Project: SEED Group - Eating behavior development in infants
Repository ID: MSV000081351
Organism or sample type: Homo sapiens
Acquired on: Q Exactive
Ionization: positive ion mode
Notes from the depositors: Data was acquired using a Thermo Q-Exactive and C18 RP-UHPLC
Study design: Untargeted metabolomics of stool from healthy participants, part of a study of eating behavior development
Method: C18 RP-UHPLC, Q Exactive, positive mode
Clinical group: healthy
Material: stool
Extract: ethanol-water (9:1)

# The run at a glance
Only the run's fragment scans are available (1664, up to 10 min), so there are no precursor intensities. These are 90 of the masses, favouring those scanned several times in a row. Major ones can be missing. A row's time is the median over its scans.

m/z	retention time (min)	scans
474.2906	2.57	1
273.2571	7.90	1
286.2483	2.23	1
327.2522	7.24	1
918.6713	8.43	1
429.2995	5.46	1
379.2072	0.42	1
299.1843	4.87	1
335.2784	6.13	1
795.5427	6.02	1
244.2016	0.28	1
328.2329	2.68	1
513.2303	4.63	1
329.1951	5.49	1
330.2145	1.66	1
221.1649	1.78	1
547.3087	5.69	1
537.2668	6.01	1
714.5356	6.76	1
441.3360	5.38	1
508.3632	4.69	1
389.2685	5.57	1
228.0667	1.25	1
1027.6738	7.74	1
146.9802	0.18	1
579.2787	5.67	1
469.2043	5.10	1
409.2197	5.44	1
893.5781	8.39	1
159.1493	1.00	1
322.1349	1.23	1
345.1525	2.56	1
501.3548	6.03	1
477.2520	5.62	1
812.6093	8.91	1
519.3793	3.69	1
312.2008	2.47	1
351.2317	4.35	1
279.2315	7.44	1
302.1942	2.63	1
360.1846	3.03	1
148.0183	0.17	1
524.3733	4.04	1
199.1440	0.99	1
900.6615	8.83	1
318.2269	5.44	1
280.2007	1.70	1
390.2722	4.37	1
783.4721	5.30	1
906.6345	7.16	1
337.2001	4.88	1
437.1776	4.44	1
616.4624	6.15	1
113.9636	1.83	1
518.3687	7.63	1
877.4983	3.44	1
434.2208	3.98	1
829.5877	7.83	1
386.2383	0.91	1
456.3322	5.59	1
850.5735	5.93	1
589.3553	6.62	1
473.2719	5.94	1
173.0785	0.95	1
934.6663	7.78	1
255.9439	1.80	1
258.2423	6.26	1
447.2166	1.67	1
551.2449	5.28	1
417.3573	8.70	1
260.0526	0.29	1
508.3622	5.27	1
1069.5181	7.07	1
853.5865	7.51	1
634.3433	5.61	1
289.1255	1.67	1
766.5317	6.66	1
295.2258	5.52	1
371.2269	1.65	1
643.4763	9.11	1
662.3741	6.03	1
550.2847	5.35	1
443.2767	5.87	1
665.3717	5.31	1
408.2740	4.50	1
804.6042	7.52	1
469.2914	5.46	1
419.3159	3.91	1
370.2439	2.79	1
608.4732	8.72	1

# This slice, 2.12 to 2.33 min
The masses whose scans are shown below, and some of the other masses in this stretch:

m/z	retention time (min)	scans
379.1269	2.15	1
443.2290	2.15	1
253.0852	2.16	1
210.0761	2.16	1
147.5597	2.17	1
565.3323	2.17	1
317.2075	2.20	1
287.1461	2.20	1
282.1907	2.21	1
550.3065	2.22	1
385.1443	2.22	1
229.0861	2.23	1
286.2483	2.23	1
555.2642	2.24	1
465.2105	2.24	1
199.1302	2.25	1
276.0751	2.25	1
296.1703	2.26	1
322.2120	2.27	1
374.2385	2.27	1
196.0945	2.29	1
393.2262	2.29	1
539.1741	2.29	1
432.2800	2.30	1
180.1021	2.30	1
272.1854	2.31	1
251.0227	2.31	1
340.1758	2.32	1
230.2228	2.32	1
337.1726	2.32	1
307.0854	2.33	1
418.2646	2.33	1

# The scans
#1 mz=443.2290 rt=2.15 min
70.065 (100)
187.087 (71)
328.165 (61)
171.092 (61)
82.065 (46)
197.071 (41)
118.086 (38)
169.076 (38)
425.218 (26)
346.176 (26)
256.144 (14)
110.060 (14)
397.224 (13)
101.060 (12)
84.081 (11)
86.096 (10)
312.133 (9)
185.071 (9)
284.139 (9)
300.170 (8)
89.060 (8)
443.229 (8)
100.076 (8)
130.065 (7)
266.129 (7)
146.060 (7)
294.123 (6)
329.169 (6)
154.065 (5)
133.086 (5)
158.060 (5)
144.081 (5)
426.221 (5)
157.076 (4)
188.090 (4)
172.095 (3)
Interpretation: Fragments: 328.165 C18H22N3O3+, 187.087 C11H11N2O+, 70.065 C4H8N+. C23H31N4O5+; most likely C23H30N4O5 as [M+H]+. No structure assigned. Estimated probability 0.95. Class: Carboxylic acids and derivatives.

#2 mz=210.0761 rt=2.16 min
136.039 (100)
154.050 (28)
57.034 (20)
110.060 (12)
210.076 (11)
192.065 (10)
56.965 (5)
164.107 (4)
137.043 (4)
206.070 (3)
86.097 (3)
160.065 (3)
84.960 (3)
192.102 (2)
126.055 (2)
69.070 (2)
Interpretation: Tentative composition C10H12NO4+. This scan alone may not settle the call. Estimated probability 0.79.

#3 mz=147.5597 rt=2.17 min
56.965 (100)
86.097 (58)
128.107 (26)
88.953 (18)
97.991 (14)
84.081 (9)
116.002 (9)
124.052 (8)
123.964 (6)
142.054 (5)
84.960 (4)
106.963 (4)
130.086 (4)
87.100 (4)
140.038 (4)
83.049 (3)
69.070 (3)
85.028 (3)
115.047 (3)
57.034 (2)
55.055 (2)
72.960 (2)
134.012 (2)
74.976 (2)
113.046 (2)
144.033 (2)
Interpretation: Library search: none. No confident formula.

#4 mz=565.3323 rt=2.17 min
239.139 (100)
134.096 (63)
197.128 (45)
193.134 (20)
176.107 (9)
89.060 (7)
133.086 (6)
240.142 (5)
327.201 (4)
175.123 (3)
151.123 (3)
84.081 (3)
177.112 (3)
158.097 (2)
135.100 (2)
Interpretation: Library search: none. No confident formula. Small ions: 134.096 C9H12N+, 89.060 C4H9O2+.

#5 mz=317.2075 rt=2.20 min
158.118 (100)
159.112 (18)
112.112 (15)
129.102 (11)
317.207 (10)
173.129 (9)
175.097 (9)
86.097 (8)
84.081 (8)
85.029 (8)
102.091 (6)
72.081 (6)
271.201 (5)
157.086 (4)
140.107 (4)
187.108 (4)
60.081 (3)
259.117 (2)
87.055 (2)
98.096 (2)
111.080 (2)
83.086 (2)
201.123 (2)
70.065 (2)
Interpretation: Fragment formulas: 175.097 C8H15O4+, 173.129 C8H17N2O2+, 159.112 C7H15N2O2+, 158.118 C8H16NO2+, 129.102 C6H13N2O+, 112.112 C7H14N+. C15H29N2O5+; most likely C15H28N2O5 as [M+H]+. No structure assigned. Estimated probability 0.96. Class: Carboxylic acids and derivatives.

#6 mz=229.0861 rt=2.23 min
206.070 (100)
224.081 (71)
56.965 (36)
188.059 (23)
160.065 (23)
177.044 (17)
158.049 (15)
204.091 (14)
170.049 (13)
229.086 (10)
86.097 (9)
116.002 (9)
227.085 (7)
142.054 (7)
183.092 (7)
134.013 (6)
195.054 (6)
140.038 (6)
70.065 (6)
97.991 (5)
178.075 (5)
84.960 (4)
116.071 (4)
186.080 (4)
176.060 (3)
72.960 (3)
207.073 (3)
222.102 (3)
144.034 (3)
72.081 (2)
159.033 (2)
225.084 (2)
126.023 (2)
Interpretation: Probably not a sample metabolite as such: calcium adduct ion, CaC8H17N2O3+. Estimated probability 0.58.

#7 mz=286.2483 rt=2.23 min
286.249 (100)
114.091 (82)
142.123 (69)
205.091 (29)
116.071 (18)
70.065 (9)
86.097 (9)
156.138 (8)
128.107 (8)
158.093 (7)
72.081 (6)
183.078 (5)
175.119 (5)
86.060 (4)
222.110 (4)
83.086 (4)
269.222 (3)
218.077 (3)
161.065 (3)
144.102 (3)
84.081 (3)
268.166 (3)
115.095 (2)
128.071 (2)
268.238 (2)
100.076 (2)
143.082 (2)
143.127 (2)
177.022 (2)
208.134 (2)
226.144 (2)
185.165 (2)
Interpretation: Assigned product ions: 142.123 C8H16NO+, 116.071 C5H10NO2+, 114.091 C6H12NO+, 70.065 C4H8N+. Composition C15H32N3O2+; not identified further. Estimated probability 0.96.

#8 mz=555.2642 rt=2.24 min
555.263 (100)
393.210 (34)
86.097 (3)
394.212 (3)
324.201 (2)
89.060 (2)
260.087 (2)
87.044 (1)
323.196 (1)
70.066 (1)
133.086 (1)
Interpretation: Assigned ions: 393.210 C16H34NaO9+, 89.060 C4H9O2+. C22H44NaO14+; most likely C22H44O14 as [M+Na]+. No structure assigned. Estimated probability 0.76.
Candidates for C22H44O14 [M+Na]+, with the chance of each:
  OCCOCCOCCOCCOCCOCCOCCOCCOC1OC(CO)C(O)C(O)C1O (in silico) 0.18
  not listed 0.82

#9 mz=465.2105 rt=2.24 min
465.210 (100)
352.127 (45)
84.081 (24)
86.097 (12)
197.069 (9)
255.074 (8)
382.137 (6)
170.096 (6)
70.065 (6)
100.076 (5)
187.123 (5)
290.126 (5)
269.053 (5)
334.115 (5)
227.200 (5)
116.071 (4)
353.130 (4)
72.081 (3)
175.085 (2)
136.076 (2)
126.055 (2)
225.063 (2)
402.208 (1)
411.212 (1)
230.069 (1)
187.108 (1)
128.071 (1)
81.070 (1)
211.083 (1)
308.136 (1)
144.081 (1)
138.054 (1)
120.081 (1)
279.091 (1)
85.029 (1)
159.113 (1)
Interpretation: Peaks explained: 352.127 C17H19N3NaO4+, 86.097 C5H12N+, 84.081 C5H10N+. Tentative composition C23H30N4NaO5+. Estimated probability 0.58.

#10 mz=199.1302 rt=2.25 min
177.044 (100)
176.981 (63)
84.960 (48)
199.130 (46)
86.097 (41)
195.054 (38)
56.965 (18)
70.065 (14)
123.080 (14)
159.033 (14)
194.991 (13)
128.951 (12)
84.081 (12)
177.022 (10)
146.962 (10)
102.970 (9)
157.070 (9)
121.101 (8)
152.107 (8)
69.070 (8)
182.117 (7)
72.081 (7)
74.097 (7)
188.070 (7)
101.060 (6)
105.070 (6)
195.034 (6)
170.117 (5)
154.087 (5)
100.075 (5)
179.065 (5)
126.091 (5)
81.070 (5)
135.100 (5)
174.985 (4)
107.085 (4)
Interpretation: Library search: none. No confident formula. Small ions: 154.087 C8H12NO2+, 74.097 C4H12N+.

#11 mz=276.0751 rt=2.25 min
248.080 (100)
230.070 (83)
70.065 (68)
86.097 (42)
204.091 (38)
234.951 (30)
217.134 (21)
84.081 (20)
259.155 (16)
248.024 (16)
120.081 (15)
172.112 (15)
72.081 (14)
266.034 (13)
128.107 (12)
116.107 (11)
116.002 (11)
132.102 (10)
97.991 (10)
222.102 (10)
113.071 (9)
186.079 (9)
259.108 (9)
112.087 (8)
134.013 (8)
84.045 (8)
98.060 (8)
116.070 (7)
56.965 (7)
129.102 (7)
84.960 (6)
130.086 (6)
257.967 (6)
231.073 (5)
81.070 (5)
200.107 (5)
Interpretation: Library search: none. Formula candidates: C7H20NO6P2+, score 0.12. Losses from the precursor: CO to 248.080, CH2O2 to 230.070. Small ions: 120.081 C8H10N+, 86.097 C5H12N+, 84.081 C5H10N+, 72.081 C4H10N+, 70.065 C4H8N+.

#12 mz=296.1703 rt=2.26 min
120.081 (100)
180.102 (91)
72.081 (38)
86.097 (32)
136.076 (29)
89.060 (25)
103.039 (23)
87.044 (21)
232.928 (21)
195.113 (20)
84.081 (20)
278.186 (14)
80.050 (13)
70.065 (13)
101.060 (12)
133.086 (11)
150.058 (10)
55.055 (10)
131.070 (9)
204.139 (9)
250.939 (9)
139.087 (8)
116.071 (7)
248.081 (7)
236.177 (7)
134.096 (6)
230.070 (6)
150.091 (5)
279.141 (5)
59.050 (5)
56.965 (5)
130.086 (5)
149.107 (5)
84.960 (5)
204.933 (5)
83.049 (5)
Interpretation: Tentative composition C12H26NO7+. This scan alone may not settle the call. Estimated probability 0.73.

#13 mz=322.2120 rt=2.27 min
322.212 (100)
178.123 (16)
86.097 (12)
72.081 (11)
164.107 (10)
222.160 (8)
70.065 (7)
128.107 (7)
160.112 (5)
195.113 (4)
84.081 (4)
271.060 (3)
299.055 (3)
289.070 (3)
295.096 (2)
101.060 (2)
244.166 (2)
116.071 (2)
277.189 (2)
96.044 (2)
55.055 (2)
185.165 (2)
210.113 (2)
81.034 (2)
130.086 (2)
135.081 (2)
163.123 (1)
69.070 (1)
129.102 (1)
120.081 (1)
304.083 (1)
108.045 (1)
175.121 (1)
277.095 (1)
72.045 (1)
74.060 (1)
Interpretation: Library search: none. Formula candidates: C17H28N3O3+, score 0.53. If right, neutral C17H27N3O3, [M+H]+. Losses from the precursor: C6H6 to 244.166. Small ions: 164.107 C10H14NO+, 128.107 C7H14NO+, 86.097 C5H12N+, 72.081 C4H10N+, 70.065 C4H8N+.

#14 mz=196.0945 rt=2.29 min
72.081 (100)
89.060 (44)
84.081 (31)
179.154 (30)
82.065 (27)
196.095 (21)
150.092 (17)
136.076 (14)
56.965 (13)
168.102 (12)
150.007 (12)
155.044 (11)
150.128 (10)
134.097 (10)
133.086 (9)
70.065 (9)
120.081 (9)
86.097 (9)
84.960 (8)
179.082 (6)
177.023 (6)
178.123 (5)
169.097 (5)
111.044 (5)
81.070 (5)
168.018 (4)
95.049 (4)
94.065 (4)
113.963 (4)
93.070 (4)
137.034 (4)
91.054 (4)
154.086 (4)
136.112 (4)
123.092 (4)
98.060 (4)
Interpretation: C8H15NNaO3+; most likely C8H15NO3 as [M+Na]+. No structure assigned. Estimated probability 0.90. Class: Carboxylic acids and derivatives. This ion alone may not settle the call.

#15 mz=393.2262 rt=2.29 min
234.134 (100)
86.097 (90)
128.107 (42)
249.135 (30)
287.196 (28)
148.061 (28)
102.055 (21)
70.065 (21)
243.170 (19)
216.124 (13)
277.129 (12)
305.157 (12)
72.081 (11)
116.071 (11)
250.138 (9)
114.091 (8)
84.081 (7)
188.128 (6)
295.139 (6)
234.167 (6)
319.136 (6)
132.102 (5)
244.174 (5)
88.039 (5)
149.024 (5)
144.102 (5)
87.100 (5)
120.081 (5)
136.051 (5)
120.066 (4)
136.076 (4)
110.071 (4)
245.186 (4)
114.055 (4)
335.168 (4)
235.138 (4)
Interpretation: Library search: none. No confident formula. Small ions: 128.107 C7H14NO+, 102.055 C4H8NO2+, 86.097 C5H12N+, 72.081 C4H10N+, 70.065 C4H8N+.

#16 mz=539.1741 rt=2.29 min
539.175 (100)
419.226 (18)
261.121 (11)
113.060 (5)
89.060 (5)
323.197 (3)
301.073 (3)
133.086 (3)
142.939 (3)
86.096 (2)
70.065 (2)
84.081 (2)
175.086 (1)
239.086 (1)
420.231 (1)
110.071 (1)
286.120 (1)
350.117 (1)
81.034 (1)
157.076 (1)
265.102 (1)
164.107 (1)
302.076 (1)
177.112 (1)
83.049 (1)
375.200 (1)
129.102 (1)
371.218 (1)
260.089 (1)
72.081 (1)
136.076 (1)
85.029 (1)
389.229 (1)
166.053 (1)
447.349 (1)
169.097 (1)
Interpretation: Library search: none. No confident formula. Small ions: 113.060 C6H9O2+, 89.060 C4H9O2+, 86.096 C5H12N+, 84.081 C5H10N+, 70.065 C4H8N+.

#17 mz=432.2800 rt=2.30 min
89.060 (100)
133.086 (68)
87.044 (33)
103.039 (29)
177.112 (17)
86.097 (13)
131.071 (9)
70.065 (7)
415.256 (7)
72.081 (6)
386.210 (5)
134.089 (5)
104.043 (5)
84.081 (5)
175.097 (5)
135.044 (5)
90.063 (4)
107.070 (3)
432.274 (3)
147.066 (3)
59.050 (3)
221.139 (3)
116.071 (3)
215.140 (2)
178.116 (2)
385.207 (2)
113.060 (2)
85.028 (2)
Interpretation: Peaks explained: 89.060 C4H9O2+, 87.044 C4H7O2+. [M+NH4]+ of C18H38O10, probably Nonaethylene glycol, OCCOCCOCCOCCOCCOCCOCCOCCOCCO. Estimated probability 0.83. Class: Organooxygen compounds.
Candidates for C18H38O10 [M+NH4]+, with the chance of each:
  Nonaethylene glycol, OCCOCCOCCOCCOCCOCCOCCOCCOCCO 0.83
  not listed 0.17

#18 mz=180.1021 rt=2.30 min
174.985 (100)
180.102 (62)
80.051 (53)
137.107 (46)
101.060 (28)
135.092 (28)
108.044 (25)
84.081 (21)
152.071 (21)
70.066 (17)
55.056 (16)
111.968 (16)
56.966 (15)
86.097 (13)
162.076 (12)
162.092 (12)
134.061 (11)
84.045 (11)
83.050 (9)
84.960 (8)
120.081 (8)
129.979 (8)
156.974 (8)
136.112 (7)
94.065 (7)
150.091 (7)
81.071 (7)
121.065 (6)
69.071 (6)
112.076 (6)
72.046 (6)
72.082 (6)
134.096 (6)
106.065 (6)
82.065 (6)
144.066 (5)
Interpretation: Composition C10H14NO2+; not identified further. This scan alone may not settle the call.

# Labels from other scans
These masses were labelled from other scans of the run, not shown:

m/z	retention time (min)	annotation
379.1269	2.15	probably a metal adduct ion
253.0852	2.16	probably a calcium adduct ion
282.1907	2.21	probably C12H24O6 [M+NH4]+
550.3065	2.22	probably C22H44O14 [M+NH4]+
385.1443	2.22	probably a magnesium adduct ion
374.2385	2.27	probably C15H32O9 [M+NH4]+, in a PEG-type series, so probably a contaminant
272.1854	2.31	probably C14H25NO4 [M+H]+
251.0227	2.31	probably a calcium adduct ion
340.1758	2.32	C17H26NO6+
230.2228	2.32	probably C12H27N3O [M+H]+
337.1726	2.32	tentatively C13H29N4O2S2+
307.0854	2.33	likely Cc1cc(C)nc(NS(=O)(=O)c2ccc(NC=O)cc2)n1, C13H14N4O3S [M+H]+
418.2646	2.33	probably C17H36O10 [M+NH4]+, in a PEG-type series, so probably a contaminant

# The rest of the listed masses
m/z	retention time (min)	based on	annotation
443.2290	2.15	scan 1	probably C23H30N4O5 [M+H]+
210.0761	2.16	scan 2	tentatively C10H12NO4+
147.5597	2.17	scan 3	unlabelled
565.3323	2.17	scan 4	unlabelled
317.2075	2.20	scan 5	probably C15H28N2O5 [M+H]+
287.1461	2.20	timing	probably [M+Na]+ of the molecule that gives 282.1907 (C12H24O6)
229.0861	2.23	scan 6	probably a calcium adduct ion
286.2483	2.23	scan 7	C15H32N3O2+
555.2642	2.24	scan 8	probably C22H44O14 [M+Na]+
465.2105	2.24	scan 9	tentatively C23H30N4NaO5+
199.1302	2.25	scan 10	unlabelled
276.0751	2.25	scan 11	unlabelled
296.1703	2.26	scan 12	tentatively C12H26NO7+
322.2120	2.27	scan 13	unlabelled
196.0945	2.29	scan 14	probably C8H15NO3 [M+Na]+
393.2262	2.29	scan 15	unlabelled
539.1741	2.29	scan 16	unlabelled
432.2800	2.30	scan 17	likely Nonaethylene glycol, C18H38O10 [M+NH4]+, usually a lab contaminant
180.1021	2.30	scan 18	probably C10H14NO2+

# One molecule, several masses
- At 2.21 min, 2 masses probably come from one molecule, C12H24O6: 282.1907 [M+NH4]+ and 287.1461 [M+Na]+.